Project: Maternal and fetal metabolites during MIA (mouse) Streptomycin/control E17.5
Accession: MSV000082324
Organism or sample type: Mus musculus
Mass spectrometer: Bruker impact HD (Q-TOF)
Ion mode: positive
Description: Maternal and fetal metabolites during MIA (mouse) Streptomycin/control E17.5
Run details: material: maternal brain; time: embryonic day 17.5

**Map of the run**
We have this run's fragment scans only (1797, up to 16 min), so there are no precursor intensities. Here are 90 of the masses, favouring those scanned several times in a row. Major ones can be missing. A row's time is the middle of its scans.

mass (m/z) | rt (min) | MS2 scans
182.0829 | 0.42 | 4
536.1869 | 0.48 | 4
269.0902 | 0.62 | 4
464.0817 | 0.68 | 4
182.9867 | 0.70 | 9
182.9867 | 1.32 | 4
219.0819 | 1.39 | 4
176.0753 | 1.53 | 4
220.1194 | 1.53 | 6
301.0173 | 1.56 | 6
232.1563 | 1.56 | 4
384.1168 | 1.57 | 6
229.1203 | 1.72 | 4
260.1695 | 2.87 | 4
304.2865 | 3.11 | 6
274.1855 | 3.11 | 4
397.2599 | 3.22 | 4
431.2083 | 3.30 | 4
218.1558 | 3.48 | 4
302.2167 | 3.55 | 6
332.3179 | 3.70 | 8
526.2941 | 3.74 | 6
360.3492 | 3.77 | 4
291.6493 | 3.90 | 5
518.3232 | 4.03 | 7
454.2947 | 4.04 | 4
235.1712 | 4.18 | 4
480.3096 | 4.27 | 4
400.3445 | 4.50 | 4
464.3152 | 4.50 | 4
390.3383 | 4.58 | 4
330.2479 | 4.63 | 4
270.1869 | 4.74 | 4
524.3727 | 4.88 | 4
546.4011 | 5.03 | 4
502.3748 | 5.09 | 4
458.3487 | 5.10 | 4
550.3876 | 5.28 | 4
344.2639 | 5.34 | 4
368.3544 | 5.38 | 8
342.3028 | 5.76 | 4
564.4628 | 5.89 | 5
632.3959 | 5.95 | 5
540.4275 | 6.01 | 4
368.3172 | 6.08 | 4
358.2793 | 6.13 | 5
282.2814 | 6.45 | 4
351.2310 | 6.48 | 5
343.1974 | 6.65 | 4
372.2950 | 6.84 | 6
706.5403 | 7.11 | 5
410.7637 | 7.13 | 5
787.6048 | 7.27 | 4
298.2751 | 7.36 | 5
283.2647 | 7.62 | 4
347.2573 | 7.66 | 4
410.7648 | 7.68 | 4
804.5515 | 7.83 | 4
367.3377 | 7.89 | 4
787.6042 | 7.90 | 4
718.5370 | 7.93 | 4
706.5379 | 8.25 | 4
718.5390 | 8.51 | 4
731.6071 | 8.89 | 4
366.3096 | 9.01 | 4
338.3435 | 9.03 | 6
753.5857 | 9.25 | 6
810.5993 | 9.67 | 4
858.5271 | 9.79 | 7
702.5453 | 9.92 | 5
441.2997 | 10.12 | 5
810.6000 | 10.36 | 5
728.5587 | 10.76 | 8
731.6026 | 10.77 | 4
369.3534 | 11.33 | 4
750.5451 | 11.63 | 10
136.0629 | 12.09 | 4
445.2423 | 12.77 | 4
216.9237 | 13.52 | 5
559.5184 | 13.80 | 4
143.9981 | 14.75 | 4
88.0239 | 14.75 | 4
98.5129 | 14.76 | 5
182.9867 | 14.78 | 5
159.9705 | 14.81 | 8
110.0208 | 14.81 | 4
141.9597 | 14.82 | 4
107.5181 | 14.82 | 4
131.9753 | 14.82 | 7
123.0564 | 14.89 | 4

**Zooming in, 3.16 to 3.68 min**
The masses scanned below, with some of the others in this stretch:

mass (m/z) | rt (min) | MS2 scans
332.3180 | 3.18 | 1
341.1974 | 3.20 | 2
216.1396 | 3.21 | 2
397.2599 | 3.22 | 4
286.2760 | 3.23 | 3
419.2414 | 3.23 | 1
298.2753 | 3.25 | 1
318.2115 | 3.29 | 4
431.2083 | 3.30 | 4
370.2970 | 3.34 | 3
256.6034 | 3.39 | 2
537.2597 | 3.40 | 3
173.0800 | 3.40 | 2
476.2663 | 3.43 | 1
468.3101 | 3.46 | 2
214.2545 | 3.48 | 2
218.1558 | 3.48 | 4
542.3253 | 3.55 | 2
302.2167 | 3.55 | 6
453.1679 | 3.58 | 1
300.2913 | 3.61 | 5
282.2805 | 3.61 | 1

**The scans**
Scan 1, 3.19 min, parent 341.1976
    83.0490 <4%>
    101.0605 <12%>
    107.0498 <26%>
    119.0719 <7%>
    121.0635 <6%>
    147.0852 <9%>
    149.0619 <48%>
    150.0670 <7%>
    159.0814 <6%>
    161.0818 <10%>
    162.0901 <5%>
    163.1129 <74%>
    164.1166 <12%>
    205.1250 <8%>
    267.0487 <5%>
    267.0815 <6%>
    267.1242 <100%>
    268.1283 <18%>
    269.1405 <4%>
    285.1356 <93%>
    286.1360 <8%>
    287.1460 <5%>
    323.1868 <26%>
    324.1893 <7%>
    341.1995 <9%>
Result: Likely formula C18H28O6 ([M+H]+, ion C18H29O6+).
Peak assignments:
  83.0490 = C5H7O+
  101.0605 = C5H9O2+
  107.0498 = C7H7O+
  119.0719 = C5H11O3+
  159.0814 = C11H11O+
  161.0818 = C7H13O4+
  163.1129 = C11H15O+
  267.1242 = C14H19O5+
  269.1405 = C14H21O5+
  285.1356 = C14H21O6+
  323.1868 = C18H27O5+
  341.1995 = precursor
Possible structures for C18H28O6 [M+H]+ (probability):
  CC(C)(C)c1cc(CCC(=O)OCC(CO)(CO)CO)ccc1O (in silico) 0.21
  not listed 0.79

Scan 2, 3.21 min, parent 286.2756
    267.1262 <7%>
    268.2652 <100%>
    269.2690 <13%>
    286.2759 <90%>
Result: Likely formula C17H35NO2 ([M+H]+, ion C17H36NO2+). This scan alone may not settle the call.
Peak assignments:
  268.2652 = C17H34NO+
  286.2759 = precursor

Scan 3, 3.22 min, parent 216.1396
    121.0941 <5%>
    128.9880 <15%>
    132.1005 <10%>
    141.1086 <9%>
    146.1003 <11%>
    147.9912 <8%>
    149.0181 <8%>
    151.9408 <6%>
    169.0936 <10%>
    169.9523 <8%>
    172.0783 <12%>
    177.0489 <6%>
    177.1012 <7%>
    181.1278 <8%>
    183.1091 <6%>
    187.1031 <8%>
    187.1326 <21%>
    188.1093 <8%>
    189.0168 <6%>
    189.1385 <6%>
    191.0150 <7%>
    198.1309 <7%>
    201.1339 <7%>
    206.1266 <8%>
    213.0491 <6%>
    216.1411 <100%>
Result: Losses from the precursor: C2H4 to 188.1093, C2H5NO2 to 141.1086.

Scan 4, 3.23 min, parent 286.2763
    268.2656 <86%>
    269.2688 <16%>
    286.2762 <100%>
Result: Likely formula C17H35NO2 ([M+H]+, ion C17H36NO2+).
Peak assignments:
  268.2656 = C17H34NO+
  286.2762 = precursor

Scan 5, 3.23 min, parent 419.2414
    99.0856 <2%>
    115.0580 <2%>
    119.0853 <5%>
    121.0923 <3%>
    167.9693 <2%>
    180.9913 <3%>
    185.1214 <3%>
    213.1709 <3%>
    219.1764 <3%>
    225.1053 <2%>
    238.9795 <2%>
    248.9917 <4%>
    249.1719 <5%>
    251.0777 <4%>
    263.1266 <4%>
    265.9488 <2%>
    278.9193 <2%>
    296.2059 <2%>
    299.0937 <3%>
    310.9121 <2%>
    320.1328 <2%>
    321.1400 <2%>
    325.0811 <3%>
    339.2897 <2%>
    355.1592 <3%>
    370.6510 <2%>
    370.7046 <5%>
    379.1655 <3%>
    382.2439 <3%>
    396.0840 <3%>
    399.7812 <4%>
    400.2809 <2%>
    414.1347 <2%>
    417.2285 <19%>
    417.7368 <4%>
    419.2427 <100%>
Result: Ion formula probably C22H36NaO6+.

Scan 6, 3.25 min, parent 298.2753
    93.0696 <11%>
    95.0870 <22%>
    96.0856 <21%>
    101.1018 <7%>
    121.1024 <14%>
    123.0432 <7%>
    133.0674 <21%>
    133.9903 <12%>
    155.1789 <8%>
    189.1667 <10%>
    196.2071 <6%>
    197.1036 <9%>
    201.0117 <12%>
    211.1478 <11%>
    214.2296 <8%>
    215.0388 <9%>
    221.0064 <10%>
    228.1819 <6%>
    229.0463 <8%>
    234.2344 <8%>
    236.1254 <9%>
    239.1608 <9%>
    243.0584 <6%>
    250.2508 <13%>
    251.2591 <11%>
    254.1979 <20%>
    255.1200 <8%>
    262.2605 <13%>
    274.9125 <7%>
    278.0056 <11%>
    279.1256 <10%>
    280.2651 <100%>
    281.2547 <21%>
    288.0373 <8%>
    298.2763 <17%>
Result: Ion formula C18H36NO2+; adduct and structure open.

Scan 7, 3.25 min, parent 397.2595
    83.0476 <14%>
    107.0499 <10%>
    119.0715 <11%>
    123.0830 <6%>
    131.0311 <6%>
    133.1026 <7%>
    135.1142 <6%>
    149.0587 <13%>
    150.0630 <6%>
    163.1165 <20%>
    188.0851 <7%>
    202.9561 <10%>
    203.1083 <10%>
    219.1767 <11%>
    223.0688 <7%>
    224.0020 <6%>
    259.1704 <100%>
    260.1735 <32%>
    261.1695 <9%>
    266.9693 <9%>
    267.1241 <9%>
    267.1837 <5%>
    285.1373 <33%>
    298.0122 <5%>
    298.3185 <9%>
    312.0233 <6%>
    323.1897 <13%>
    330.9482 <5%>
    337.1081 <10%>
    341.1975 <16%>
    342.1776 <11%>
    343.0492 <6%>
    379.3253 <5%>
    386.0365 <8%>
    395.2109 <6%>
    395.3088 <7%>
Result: Ion formula C22H37O6+; adduct and structure open. This scan alone may not settle the call. Much of the strong signal is not assigned to this ion.

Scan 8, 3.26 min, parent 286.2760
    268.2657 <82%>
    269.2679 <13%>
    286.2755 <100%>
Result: Likely formula C17H35NO2 ([M+H]+, ion C17H36NO2+).
Peak assignments:
  268.2657 = C17H34NO+
  286.2755 = precursor

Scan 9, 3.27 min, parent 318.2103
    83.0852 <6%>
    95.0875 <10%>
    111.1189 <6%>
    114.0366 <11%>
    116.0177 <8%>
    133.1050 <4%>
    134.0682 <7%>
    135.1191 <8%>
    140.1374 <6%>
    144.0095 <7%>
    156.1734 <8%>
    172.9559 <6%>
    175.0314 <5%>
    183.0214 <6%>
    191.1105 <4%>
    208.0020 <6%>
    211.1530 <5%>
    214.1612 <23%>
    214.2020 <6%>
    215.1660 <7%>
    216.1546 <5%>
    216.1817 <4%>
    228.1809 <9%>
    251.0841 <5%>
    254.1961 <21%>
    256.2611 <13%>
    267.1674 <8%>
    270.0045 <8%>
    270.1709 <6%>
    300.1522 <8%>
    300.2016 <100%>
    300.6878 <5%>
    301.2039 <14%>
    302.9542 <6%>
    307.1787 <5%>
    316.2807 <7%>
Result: Likely formula C16H31NO3S ([M+H]+, ion C16H32NO3S+).
Peak assignments:
  83.0852 = C6H11+
  116.0177 = C4H6NOS+
  133.1050 = C7H17S+
  191.1105 = C9H19O2S+
  211.1530 = C13H23S+
  214.1612 = C15H20N+
  254.1961 = C15H28NS+
  300.2016 = C16H30NO2S+

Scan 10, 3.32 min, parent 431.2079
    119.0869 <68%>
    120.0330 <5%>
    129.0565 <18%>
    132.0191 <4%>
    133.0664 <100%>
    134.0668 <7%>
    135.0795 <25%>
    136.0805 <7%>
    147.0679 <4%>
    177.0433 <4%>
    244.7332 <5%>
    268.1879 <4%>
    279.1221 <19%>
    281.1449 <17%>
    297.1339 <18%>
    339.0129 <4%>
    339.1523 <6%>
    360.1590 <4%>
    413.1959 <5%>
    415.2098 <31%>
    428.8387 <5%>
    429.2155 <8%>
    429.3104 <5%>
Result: Ion formula probably C24H31O7+. This scan alone may not settle the call.
Peak assignments:
  119.0869 = C9H11+
  133.0664 = C9H9O+
  297.1339 = C15H21O6+
  413.1959 = C24H29O6+

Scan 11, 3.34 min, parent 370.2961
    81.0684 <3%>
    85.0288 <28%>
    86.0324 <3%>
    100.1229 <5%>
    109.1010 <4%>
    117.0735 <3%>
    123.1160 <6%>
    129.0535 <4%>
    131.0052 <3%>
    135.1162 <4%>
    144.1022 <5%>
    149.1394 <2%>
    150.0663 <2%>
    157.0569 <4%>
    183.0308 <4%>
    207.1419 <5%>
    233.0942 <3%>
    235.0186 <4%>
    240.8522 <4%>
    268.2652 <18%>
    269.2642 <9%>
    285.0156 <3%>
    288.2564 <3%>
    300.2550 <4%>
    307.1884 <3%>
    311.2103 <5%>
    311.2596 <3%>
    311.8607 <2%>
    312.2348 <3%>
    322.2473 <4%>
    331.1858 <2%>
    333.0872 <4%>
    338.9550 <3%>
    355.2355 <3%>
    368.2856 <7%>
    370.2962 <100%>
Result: Ion formula probably C21H40NO4+.

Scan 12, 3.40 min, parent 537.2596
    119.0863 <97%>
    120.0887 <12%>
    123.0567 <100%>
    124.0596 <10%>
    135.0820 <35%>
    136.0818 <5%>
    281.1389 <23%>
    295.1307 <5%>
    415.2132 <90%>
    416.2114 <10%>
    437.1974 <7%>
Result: Low-mass fragments fit 135.0820 C9H11O+, 119.0863 C9H11+.

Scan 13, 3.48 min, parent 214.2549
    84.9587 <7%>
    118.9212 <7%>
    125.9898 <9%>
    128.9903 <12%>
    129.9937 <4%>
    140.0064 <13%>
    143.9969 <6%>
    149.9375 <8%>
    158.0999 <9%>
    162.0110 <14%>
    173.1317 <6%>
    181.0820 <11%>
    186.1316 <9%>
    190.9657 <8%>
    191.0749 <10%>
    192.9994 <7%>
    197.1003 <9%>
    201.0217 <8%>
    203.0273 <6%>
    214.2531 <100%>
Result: Ion formula probably C14H32N+. This scan alone may not settle the call.

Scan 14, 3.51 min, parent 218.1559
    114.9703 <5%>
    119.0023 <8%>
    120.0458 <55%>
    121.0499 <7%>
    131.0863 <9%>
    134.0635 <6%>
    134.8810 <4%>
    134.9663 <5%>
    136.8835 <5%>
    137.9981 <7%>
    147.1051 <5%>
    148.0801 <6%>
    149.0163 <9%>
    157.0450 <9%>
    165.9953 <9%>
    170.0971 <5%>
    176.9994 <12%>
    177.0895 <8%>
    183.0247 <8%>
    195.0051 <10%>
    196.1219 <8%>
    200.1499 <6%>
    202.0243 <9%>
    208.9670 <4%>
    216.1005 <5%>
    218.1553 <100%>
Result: Ion formula probably C14H20NO+. This scan alone may not settle the call.

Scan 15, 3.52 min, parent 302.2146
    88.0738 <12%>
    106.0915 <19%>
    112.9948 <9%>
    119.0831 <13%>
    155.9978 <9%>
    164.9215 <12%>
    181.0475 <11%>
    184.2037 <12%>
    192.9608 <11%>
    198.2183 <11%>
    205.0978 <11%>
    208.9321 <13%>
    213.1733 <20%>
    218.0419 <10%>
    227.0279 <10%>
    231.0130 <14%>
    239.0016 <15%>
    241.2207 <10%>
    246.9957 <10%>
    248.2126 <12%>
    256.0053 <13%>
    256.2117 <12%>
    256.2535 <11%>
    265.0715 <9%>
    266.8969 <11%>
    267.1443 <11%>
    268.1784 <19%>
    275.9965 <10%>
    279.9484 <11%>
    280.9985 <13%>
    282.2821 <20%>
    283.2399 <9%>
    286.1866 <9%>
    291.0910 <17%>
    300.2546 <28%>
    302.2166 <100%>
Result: Ion formula probably C16H32NO2S+. This scan alone may not settle the call. Much of the strong signal is not assigned to this ion.

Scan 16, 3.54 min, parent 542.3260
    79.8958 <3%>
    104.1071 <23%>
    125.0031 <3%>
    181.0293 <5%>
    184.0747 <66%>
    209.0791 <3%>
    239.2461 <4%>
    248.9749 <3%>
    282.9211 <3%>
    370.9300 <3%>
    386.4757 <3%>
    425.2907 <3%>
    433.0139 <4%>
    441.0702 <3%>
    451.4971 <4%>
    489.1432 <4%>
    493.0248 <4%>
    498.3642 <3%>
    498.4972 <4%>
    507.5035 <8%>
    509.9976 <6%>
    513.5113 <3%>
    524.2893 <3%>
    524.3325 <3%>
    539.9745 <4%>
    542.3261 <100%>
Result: [M+H]+ of LPC 20:5, C28H48NO7P (rule-based lipid annotation). Double-bond position and branching are not determined.
Peak assignments:
  104.1071 = C5H14NO+
  184.0747 = C5H15NO4P+
  542.3261 = precursor

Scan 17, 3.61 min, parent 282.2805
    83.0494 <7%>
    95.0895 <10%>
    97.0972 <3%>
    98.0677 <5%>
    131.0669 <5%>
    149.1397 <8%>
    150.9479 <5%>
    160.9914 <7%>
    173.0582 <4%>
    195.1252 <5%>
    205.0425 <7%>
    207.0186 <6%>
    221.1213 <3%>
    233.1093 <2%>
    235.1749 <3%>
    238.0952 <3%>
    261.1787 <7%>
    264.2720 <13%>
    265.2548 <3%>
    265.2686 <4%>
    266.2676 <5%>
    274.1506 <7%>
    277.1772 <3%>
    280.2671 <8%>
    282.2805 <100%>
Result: Ion formula C18H36NO+; adduct and structure open.

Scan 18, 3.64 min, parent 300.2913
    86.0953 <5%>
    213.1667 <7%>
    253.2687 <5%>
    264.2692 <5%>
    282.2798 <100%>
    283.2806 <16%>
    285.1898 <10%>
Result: Likely formula C18H37NO2 ([M+H]+, ion C18H38NO2+).
Peak assignments:
  264.2692 = C18H34N+
  282.2798 = C18H36NO+

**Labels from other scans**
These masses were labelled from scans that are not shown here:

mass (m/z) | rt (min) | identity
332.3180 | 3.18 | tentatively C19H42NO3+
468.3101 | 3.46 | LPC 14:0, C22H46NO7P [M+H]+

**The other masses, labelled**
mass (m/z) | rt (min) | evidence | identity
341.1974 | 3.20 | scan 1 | probably C18H28O6 [M+H]+
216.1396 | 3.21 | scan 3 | unknown
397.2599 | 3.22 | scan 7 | probably C22H37O6+ (the spectrum may be mixed)
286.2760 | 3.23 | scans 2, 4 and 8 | probably C17H35NO2 [M+H]+
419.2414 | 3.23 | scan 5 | tentatively C22H36NaO6+
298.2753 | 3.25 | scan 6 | probably C18H36NO2+
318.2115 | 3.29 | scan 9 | probably C16H31NO3S [M+H]+
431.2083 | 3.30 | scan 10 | tentatively C24H31O7+
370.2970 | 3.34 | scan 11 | tentatively C21H40NO4+
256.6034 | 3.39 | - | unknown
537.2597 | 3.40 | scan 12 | unknown
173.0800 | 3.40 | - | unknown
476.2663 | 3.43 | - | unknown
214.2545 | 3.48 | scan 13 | tentatively C14H32N+
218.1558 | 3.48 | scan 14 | tentatively C14H20NO+
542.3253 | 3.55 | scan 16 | LPC 20:5, C28H48NO7P [M+H]+
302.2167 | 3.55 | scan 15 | tentatively C16H32NO2S+ (the spectrum may be mixed)
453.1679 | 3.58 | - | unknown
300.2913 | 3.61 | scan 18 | probably C18H37NO2 [M+H]+
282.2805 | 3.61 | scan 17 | probably C18H36NO+